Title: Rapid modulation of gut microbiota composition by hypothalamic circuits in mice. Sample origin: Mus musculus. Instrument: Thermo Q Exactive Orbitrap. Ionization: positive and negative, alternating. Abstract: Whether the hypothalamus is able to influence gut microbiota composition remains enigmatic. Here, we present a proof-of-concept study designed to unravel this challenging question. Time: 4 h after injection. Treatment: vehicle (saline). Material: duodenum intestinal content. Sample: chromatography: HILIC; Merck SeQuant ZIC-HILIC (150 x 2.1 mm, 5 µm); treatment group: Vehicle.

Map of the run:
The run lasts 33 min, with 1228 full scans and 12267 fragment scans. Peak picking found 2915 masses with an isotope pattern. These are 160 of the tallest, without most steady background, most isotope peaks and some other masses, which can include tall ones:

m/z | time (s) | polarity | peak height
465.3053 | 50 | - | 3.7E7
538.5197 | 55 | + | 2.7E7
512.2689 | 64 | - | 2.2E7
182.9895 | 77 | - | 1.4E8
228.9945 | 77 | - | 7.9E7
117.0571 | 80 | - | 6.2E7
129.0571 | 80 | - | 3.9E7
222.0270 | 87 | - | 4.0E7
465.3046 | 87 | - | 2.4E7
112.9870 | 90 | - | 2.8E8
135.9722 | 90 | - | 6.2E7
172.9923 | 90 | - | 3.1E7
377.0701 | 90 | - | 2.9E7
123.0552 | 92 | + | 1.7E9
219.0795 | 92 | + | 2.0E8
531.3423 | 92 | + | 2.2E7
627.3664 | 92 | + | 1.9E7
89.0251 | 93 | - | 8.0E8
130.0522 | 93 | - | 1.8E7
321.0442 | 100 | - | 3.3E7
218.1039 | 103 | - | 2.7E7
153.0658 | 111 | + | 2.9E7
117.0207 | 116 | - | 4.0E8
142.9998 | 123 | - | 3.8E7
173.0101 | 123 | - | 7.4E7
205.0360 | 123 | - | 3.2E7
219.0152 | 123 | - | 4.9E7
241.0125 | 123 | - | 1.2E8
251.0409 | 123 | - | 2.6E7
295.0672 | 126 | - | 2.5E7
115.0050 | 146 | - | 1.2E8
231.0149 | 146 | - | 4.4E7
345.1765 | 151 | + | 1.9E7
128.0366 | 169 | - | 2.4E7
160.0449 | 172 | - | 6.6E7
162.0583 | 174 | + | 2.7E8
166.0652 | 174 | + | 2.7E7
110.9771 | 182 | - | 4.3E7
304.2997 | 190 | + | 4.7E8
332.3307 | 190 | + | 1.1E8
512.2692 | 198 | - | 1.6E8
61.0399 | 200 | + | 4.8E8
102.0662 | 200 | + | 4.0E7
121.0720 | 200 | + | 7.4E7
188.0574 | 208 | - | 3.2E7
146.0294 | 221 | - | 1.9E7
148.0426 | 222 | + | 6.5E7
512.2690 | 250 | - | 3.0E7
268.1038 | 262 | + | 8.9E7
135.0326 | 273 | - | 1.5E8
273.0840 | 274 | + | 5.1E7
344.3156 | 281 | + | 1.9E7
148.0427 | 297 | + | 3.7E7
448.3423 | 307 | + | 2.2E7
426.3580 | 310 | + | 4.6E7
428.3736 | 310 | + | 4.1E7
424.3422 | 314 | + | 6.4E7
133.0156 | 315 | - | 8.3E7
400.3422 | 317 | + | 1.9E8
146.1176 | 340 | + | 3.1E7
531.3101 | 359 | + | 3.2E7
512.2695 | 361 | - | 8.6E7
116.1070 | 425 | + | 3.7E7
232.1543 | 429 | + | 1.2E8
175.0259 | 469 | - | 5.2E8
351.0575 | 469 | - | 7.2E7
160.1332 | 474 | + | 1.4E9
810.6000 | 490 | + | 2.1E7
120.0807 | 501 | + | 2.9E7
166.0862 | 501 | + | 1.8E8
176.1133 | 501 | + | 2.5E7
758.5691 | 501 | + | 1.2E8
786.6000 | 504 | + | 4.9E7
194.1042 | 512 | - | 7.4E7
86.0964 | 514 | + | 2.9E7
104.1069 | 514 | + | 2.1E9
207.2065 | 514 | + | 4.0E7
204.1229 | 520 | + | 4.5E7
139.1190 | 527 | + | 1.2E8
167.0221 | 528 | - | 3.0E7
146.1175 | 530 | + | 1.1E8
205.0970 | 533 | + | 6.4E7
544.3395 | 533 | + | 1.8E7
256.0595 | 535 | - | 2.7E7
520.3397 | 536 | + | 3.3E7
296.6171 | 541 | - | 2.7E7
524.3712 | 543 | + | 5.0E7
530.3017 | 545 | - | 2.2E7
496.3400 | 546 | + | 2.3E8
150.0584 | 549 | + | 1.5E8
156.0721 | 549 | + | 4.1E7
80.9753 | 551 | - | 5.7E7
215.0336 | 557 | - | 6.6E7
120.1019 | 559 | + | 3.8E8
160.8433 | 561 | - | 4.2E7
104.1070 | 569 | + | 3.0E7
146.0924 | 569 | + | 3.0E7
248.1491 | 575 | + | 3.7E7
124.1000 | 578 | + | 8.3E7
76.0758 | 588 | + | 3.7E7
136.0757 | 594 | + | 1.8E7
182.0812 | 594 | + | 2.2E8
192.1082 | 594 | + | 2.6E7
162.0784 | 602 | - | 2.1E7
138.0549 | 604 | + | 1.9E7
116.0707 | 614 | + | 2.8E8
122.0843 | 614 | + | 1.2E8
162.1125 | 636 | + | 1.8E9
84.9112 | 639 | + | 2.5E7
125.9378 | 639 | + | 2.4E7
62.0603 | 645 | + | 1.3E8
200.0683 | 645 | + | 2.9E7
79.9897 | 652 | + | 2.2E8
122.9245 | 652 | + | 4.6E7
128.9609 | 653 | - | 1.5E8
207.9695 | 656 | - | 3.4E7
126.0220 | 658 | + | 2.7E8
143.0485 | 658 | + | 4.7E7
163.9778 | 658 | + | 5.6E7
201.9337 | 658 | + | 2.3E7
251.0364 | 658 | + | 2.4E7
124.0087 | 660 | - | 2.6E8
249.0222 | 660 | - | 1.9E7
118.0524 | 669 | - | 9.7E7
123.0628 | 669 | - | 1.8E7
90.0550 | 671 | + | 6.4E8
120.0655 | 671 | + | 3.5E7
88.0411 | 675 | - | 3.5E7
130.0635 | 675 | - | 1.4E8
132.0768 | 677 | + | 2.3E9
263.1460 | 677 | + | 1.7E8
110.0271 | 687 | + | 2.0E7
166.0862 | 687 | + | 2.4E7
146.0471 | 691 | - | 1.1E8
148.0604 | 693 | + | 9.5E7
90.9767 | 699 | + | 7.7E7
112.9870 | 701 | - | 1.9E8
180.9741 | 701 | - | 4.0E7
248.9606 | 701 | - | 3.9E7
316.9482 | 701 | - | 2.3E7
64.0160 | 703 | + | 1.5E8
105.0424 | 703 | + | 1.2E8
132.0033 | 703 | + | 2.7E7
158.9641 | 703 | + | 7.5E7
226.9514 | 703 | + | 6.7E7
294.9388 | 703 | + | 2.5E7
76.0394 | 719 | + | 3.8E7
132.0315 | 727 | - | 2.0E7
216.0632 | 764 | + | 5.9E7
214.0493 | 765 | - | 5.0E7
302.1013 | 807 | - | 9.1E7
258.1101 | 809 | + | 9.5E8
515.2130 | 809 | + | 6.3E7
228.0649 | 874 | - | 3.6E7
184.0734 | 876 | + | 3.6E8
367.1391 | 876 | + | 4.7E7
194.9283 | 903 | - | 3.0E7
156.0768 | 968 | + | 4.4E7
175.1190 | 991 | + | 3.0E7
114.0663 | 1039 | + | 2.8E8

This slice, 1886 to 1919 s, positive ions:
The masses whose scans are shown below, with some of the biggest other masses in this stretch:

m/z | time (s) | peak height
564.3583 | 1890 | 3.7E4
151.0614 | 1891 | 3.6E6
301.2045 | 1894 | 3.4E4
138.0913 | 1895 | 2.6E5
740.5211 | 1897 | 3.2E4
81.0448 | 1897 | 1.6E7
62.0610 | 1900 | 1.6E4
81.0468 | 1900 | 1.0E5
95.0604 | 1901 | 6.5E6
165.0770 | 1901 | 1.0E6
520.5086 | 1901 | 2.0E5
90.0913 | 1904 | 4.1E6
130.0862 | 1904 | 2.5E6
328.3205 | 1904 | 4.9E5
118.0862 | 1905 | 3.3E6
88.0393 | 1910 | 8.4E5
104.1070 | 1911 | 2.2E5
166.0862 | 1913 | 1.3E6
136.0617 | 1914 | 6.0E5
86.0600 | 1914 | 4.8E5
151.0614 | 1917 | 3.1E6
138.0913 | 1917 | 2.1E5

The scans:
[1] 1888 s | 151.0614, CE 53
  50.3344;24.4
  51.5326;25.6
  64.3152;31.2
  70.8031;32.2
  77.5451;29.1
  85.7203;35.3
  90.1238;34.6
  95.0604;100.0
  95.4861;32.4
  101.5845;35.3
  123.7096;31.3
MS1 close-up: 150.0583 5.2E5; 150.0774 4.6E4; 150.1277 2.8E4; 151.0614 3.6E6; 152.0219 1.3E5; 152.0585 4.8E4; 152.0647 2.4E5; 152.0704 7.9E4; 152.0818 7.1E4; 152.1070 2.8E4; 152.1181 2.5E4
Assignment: Composition C6H7N4O+; not identified further. This scan alone may not settle the call. Much of the strong signal is not assigned to this ion.

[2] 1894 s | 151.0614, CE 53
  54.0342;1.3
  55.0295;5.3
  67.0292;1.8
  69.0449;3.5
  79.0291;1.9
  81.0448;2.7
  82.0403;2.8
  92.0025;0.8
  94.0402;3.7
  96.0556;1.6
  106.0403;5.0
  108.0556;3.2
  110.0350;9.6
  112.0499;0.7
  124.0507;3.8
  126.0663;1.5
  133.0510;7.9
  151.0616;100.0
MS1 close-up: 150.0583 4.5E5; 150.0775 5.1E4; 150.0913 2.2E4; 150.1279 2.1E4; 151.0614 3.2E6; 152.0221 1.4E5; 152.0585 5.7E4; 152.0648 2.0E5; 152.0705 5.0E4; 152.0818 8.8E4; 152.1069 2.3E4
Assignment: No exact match. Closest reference: Hypoxanthine, O=c1[nH]cnc2[nH]cnc12 ([M+H]+ 137.0458), shifted by +14.0157 (+CH2). Likely C6H6N4O, observed as [M+H]+. The scaffold is a hypothesis.
Annotated peaks: 151.0616: C6H7N4O+ precursor | 133.0510: C6H5N4+ (H2O lost) | 124.0507: C5H6N3O+ (HCN lost) | 110.0350: C4H4N3O+ (C2H3N lost) | 108.0556: C5H6N3+ (HNCO lost) | 106.0403: C5H4N3+ (CH3NO lost) | 96.0556: C4H6N3+ (C2HNO lost) | 94.0402: C4H4N3+ (C2H3NO lost) | 82.0403: C3H4N3+ (C3H3NO lost) | 81.0448: C4H5N2+ (C2H2N2O lost) | 79.0291: C4H3N2+ (C2H4N2O lost) | 69.0449: C3H5N2+ (C3H2N2O lost) | 67.0292: C3H3N2+ (C3H4N2O lost) | 55.0295: C2H3N2+ (C4H4N2O lost) | 54.0342: C3H4N+ (C3H3N3O lost)

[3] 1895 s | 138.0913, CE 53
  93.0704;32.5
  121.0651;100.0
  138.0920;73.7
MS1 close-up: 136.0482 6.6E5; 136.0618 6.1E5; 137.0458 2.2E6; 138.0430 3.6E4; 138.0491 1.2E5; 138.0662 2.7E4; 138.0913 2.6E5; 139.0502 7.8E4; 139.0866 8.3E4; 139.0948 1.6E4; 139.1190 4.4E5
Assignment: Composition C8H12NO+; not identified further. Confidence 1.00.
Annotated peaks: 138.0920: C8H12NO+ precursor | 121.0651: C8H9O+ (NH3 lost) | 93.0704: C7H9+ (CH3NO lost)

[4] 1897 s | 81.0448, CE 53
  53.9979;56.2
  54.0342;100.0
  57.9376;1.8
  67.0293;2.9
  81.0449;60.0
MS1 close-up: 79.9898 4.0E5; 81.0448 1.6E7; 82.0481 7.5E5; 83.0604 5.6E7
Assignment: Ion C4H5N2+, likely [M+H]+ of C4H4N2; structure open. Confidence 0.90.
Annotated peaks: 81.0449: C4H5N2+ precursor | 54.0342: C3H4N+ (HCN lost)

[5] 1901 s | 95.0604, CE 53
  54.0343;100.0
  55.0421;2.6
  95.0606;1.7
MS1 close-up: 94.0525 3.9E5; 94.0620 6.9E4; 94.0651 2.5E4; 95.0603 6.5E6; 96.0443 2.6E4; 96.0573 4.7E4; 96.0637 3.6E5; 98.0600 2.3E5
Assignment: Composition C5H7N2+; not identified further. Confidence 1.00.
Annotated peaks: 95.0606: C5H7N2+ precursor | 54.0343: C3H4N+ (C2H3N lost)

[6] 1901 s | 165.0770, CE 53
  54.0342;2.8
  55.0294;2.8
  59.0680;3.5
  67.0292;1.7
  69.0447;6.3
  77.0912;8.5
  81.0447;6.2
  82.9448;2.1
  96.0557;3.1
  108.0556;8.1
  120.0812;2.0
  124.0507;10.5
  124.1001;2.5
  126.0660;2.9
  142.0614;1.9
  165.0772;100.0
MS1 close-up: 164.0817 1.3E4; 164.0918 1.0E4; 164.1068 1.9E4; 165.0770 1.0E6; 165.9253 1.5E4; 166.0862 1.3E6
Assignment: Composition C7H9N4O+; not identified further. Confidence 0.97.
Annotated peaks: 165.0772: C7H9N4O+ precursor | 126.0660: C5H8N3O+ (C2HN lost) | 124.0507: C5H6N3O+ (C2H3N lost) | 108.0556: C5H6N3+ (C2H3NO lost) | 96.0557: C4H6N3+ (C3H3NO lost) | 81.0447: C4H5N2+ (C3H4N2O lost) | 69.0447: C3H5N2+ (C4H4N2O lost) | 67.0292: C3H3N2+ (C4H6N2O lost) | 55.0294: C2H3N2+ | 54.0342: C3H4N+

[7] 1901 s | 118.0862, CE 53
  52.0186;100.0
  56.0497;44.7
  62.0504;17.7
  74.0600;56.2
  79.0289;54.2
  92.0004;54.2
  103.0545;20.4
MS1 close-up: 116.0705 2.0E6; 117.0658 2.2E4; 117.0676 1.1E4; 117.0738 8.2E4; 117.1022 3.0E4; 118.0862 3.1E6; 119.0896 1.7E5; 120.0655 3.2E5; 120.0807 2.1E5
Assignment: Composition C5H12NO2+; not identified further. Confidence 0.99.
Annotated peaks: 74.0600: C3H8NO+ (C2H4O lost) | 56.0497: C3H6N+ (C2H6O2 lost) | 52.0186: C3H2N+

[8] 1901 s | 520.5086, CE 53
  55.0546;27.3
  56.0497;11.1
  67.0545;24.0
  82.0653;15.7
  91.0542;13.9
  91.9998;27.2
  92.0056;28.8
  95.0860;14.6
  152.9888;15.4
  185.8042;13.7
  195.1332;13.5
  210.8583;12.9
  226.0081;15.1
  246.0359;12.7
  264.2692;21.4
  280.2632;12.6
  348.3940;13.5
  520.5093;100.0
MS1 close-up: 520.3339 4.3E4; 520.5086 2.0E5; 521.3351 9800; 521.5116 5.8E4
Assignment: [M+H-H2O]+ of Cer 18:1;O2/16:0, C34H67NO3 (rule-based lipid annotation).
Annotated peaks: 520.5093: C34H66NO2+ precursor | 280.2632: C18H34NO+ | 264.2692: C18H34N+ | 95.0860: C7H11+ | 91.0542: C7H7+ | 82.0653: C5H8N+ | 67.0545: C5H7+ | 56.0497: C3H6N+ | 55.0546: C4H7+

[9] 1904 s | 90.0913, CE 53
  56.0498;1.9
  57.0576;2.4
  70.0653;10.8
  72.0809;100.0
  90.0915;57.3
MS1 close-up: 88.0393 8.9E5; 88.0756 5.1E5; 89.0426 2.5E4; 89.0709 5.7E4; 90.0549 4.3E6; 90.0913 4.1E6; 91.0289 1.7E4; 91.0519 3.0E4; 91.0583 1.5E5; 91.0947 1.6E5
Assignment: Composition C4H12NO+; not identified further. Confidence 1.00. Class: Organonitrogen compounds. May be an in-source fragment.
Annotated peaks: 90.0915: C4H12NO+ precursor | 72.0809: C4H10N+ (H2O lost)

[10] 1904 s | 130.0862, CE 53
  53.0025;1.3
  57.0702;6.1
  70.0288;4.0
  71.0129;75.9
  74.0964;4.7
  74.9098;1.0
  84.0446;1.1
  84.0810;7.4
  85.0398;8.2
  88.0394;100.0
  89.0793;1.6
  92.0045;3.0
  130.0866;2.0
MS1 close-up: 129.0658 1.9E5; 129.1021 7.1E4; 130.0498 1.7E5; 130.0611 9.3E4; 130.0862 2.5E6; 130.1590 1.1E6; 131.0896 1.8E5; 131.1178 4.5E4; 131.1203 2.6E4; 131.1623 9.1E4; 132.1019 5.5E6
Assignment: Ion C6H12NO2+, likely [M+H]+ of C6H11NO2; structure open. Confidence 0.95.
Annotated peaks: 130.0866: C6H12NO2+ precursor | 88.0394: C3H6NO2+ (C3H6 lost) | 84.0810: C5H10N+ (CH2O2 lost) | 74.0964: C4H12N+ (C2O2 lost) | 71.0129: C3H3O2+ (C3H9N lost) | 57.0702: C4H9+ (C2H3NO2 lost)
Structure candidates for C6H11NO2 [M+H]+, most likely first: CC(C)NC(=O)C=CO (in silico), p=0.09 | 3-propoxyprop-2-enamide, CCCOC=CC(N)=O, p=0.03 | 3-hydroxy-N-propylprop-2-enamide, CCCNC(=O)C=CO, p=0.03 | none of these, p=0.85

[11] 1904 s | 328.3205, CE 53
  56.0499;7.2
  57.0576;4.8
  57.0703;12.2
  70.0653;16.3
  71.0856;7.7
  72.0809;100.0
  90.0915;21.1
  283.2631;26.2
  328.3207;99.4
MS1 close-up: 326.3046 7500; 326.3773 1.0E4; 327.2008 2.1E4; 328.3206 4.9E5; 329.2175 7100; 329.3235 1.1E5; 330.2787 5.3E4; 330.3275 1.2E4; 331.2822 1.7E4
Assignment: Ion C20H42NO2+, likely [M+H]+ of C20H41NO2; structure open. Confidence 0.98. Class: Fatty Acyls.
Annotated peaks: 328.3207: C20H42NO2+ precursor | 283.2631: C18H35O2+ (C2H7N lost) | 90.0915: C4H12NO+ | 72.0809: C4H10N+ | 71.0856: C5H11+ | 70.0653: C4H8N+ | 57.0703: C4H9+ | 56.0499: C3H6N+
Structure candidates for C20H41NO2 [M+H]+, most likely first: 2-(dimethylamino)ethyl hexadecanoate, CCCCCCCCCCCCCCCC(=O)OCCN(C)C, p=0.16 | 1-(dimethylamino)ethyl hexadecanoate, CCCCCCCCCCCCCCCC(=O)OC(C)N(C)C, p=0.09 | none of these, p=0.75

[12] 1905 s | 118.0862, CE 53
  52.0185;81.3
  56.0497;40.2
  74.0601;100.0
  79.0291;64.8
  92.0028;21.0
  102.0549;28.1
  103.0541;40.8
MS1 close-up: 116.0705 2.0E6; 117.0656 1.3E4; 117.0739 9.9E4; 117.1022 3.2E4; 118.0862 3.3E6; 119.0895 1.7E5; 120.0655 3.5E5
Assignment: Composition C5H12NO2+; not identified further. Confidence 0.99.
Annotated peaks: 102.0549: C4H8NO2+ (CH4 lost) | 74.0601: C3H8NO+ (C2H4O lost) | 56.0497: C3H6N+ (C2H6O2 lost) | 52.0185: C3H2N+

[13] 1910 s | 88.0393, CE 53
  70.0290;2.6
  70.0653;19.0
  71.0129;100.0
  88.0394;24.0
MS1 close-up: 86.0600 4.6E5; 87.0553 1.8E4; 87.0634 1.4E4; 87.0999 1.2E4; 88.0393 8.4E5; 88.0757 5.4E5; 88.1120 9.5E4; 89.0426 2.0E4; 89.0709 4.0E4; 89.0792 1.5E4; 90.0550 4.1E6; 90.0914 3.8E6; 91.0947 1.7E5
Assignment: Composition C3H6NO2+; not identified further. Confidence 1.00.
Annotated peaks: 88.0394: C3H6NO2+ precursor | 71.0129: C3H3O2+ (NH3 lost)

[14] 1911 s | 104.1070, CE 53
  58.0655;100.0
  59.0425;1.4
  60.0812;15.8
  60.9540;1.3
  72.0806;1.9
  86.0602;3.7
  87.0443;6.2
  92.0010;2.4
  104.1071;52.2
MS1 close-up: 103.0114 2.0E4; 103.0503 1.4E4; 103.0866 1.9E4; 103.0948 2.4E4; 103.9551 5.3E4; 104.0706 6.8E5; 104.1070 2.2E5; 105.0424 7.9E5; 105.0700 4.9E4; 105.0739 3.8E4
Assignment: Composition C5H14NO+; not identified further. Confidence 1.00. Class: Organonitrogen compounds.
Annotated peaks: 104.1071: C5H14NO+ precursor | 60.0812: C3H10N+ (C2H4O lost) | 58.0655: C3H8N+ (C2H6O lost)

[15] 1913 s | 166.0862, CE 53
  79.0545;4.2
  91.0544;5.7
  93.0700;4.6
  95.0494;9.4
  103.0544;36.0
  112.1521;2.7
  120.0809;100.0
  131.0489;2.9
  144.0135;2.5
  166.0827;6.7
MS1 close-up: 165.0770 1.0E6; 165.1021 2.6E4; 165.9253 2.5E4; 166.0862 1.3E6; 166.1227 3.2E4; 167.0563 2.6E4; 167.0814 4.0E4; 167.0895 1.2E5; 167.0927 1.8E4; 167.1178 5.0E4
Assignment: [M+H]+ of Phenylalanine (C9H11NO2); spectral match. NC(Cc1ccccc1)C(=O)O. Belongs to Organic acids and derivatives > Carboxylic acids and derivatives.
Annotated peaks: 120.0809: C8H10N+ phenylalanine immonium | 103.0544: C8H7+ (CH5NO2 lost) | 95.0494: C6H7O+ (C3H5NO lost) | 93.0700: C7H9+ from *Cc1ccccc1 | 91.0544: C7H7+ benzyl/tropylium | 79.0545: C6H7+ from *c1ccccc1

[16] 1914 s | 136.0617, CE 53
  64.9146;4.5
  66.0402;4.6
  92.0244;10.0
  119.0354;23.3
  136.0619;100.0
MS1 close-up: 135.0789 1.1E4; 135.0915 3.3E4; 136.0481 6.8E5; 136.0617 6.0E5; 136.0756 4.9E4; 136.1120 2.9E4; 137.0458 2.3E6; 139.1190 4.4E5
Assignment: Composition C5H6N5+; not identified further. Confidence 1.00. Class: Imidazopyrimidines.
Annotated peaks: 136.0619: C5H6N5+ precursor | 119.0354: C5H3N4+ (NH3 lost) | 92.0244: C4H2N3+ (CH4N2 lost)

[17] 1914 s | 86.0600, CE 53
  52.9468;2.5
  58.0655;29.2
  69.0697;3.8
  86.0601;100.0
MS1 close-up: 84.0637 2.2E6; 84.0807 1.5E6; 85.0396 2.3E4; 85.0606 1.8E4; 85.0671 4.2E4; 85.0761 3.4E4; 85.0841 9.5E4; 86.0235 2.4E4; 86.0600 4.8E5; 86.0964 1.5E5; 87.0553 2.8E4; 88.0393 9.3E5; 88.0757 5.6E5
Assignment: Composition C4H8NO+; not identified further. Confidence 0.98.
Annotated peaks: 86.0601: C4H8NO+ precursor | 58.0655: C3H8N+ (CO lost)
Structure candidates for C4H7NO [M+H]+, most likely first: 1,3-dimethylaziridin-2-one, CC1C(=O)N1C, p=0.12 | 3-ethylaziridin-2-one, CCC1NC1=O, p=0.05 | 3,3-dimethylaziridin-2-one, CC1(C)NC1=O, p=0.03 | none of these, p=0.80

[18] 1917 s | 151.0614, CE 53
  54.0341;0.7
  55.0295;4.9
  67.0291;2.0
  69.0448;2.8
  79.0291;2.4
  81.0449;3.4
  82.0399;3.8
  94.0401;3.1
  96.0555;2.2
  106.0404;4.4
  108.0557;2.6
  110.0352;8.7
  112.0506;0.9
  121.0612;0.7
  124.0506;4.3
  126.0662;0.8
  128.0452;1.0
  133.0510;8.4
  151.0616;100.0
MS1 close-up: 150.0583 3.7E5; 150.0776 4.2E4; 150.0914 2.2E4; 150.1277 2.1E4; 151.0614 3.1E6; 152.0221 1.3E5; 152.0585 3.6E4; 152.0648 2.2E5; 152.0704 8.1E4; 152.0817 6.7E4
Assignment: Composition C6H7N4O+; not identified further. Confidence 1.00. Class: Imidazopyrimidines.
Annotated peaks: 151.0616: C6H7N4O+ precursor | 133.0510: C6H5N4+ (H2O lost) | 124.0506: C5H6N3O+ (HCN lost) | 112.0506: C4H6N3O+ (C2HN lost) | 110.0352: C4H4N3O+ (C2H3N lost) | 108.0557: C5H6N3+ (HNCO lost) | 106.0404: C5H4N3+ (CH3NO lost) | 96.0555: C4H6N3+ (C2HNO lost) | 94.0401: C4H4N3+ (C2H3NO lost) | 82.0399: C3H4N3+ (C3H3NO lost) | 81.0449: C4H5N2+ (C2H2N2O lost) | 79.0291: C4H3N2+ (C2H4N2O lost) | 69.0448: C3H5N2+ (C3H2N2O lost) | 67.0291: C3H3N2+ (C3H4N2O lost) | 55.0295: C2H3N2+ (C4H4N2O lost) | 54.0341: C3H4N+ (C3H3N3O lost)

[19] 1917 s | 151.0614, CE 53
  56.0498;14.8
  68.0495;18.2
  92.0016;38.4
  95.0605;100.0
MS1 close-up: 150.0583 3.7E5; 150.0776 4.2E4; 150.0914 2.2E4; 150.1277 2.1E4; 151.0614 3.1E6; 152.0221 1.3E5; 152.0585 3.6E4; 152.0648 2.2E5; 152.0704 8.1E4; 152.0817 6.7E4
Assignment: Composition C6H7N4O+; not identified further. Confidence 0.95.
Annotated peaks: 95.0605: C5H7N2+ (CN2O lost) | 92.0016: C4N2O+• | 68.0495: C4H6N+ (C2HN3O lost) | 56.0498: C3H6N+ (C3HN3O lost)

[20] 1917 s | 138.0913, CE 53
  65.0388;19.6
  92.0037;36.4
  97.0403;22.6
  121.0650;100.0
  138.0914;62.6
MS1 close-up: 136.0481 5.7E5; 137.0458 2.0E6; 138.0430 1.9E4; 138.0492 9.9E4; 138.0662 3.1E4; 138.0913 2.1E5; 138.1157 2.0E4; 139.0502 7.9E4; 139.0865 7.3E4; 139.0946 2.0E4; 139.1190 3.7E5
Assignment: Composition C8H12NO+; not identified further. Confidence 1.00.
Annotated peaks: 138.0914: C8H12NO+ precursor | 121.0650: C8H9O+ (NH3 lost) | 65.0388: C5H5+ (C3H7NO lost)

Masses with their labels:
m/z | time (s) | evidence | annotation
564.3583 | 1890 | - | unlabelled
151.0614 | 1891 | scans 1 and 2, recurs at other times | probably C6H6N4O [M+H]+ (perhaps background, or a peak's tail)
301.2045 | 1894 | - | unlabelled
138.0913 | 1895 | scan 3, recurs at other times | C8H12NO+ (perhaps background, or a peak's tail)
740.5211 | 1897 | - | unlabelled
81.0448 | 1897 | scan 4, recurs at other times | probably C4H4N2 [M+H]+ (perhaps background, or a peak's tail)
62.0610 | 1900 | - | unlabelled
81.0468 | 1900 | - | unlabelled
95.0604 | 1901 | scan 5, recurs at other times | C5H7N2+ (perhaps background, or a peak's tail)
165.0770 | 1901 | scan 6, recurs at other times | C7H9N4O+ (perhaps background, or a peak's tail)
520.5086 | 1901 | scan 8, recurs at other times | Cer 18:1;O2/16:0, C34H67NO3 [M+H-H2O]+ (perhaps background, or a peak's tail)
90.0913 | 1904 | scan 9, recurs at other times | C4H12NO+ (perhaps background, or a peak's tail)
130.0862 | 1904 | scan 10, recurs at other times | probably C6H11NO2 [M+H]+ (perhaps background, or a peak's tail)
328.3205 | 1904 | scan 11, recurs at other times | probably C20H41NO2 [M+H]+ (perhaps background, or a peak's tail)
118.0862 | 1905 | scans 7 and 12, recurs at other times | C5H12NO2+ (perhaps background, or a peak's tail)
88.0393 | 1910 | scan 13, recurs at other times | C3H6NO2+ (perhaps background, or a peak's tail)
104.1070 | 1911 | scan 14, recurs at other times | C5H14NO+ (perhaps background, or a peak's tail)
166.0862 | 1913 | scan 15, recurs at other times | putatively Phenylalanine, C9H11NO2 [M+H]+ (perhaps background, or a peak's tail)
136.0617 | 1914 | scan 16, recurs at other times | C5H6N5+ (perhaps background, or a peak's tail)
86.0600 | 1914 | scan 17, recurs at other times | C4H8NO+ (perhaps background, or a peak's tail)
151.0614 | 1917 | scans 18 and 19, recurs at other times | C6H7N4O+ (perhaps background, or a peak's tail)
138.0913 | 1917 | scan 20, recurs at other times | C8H12NO+ (perhaps background, or a peak's tail)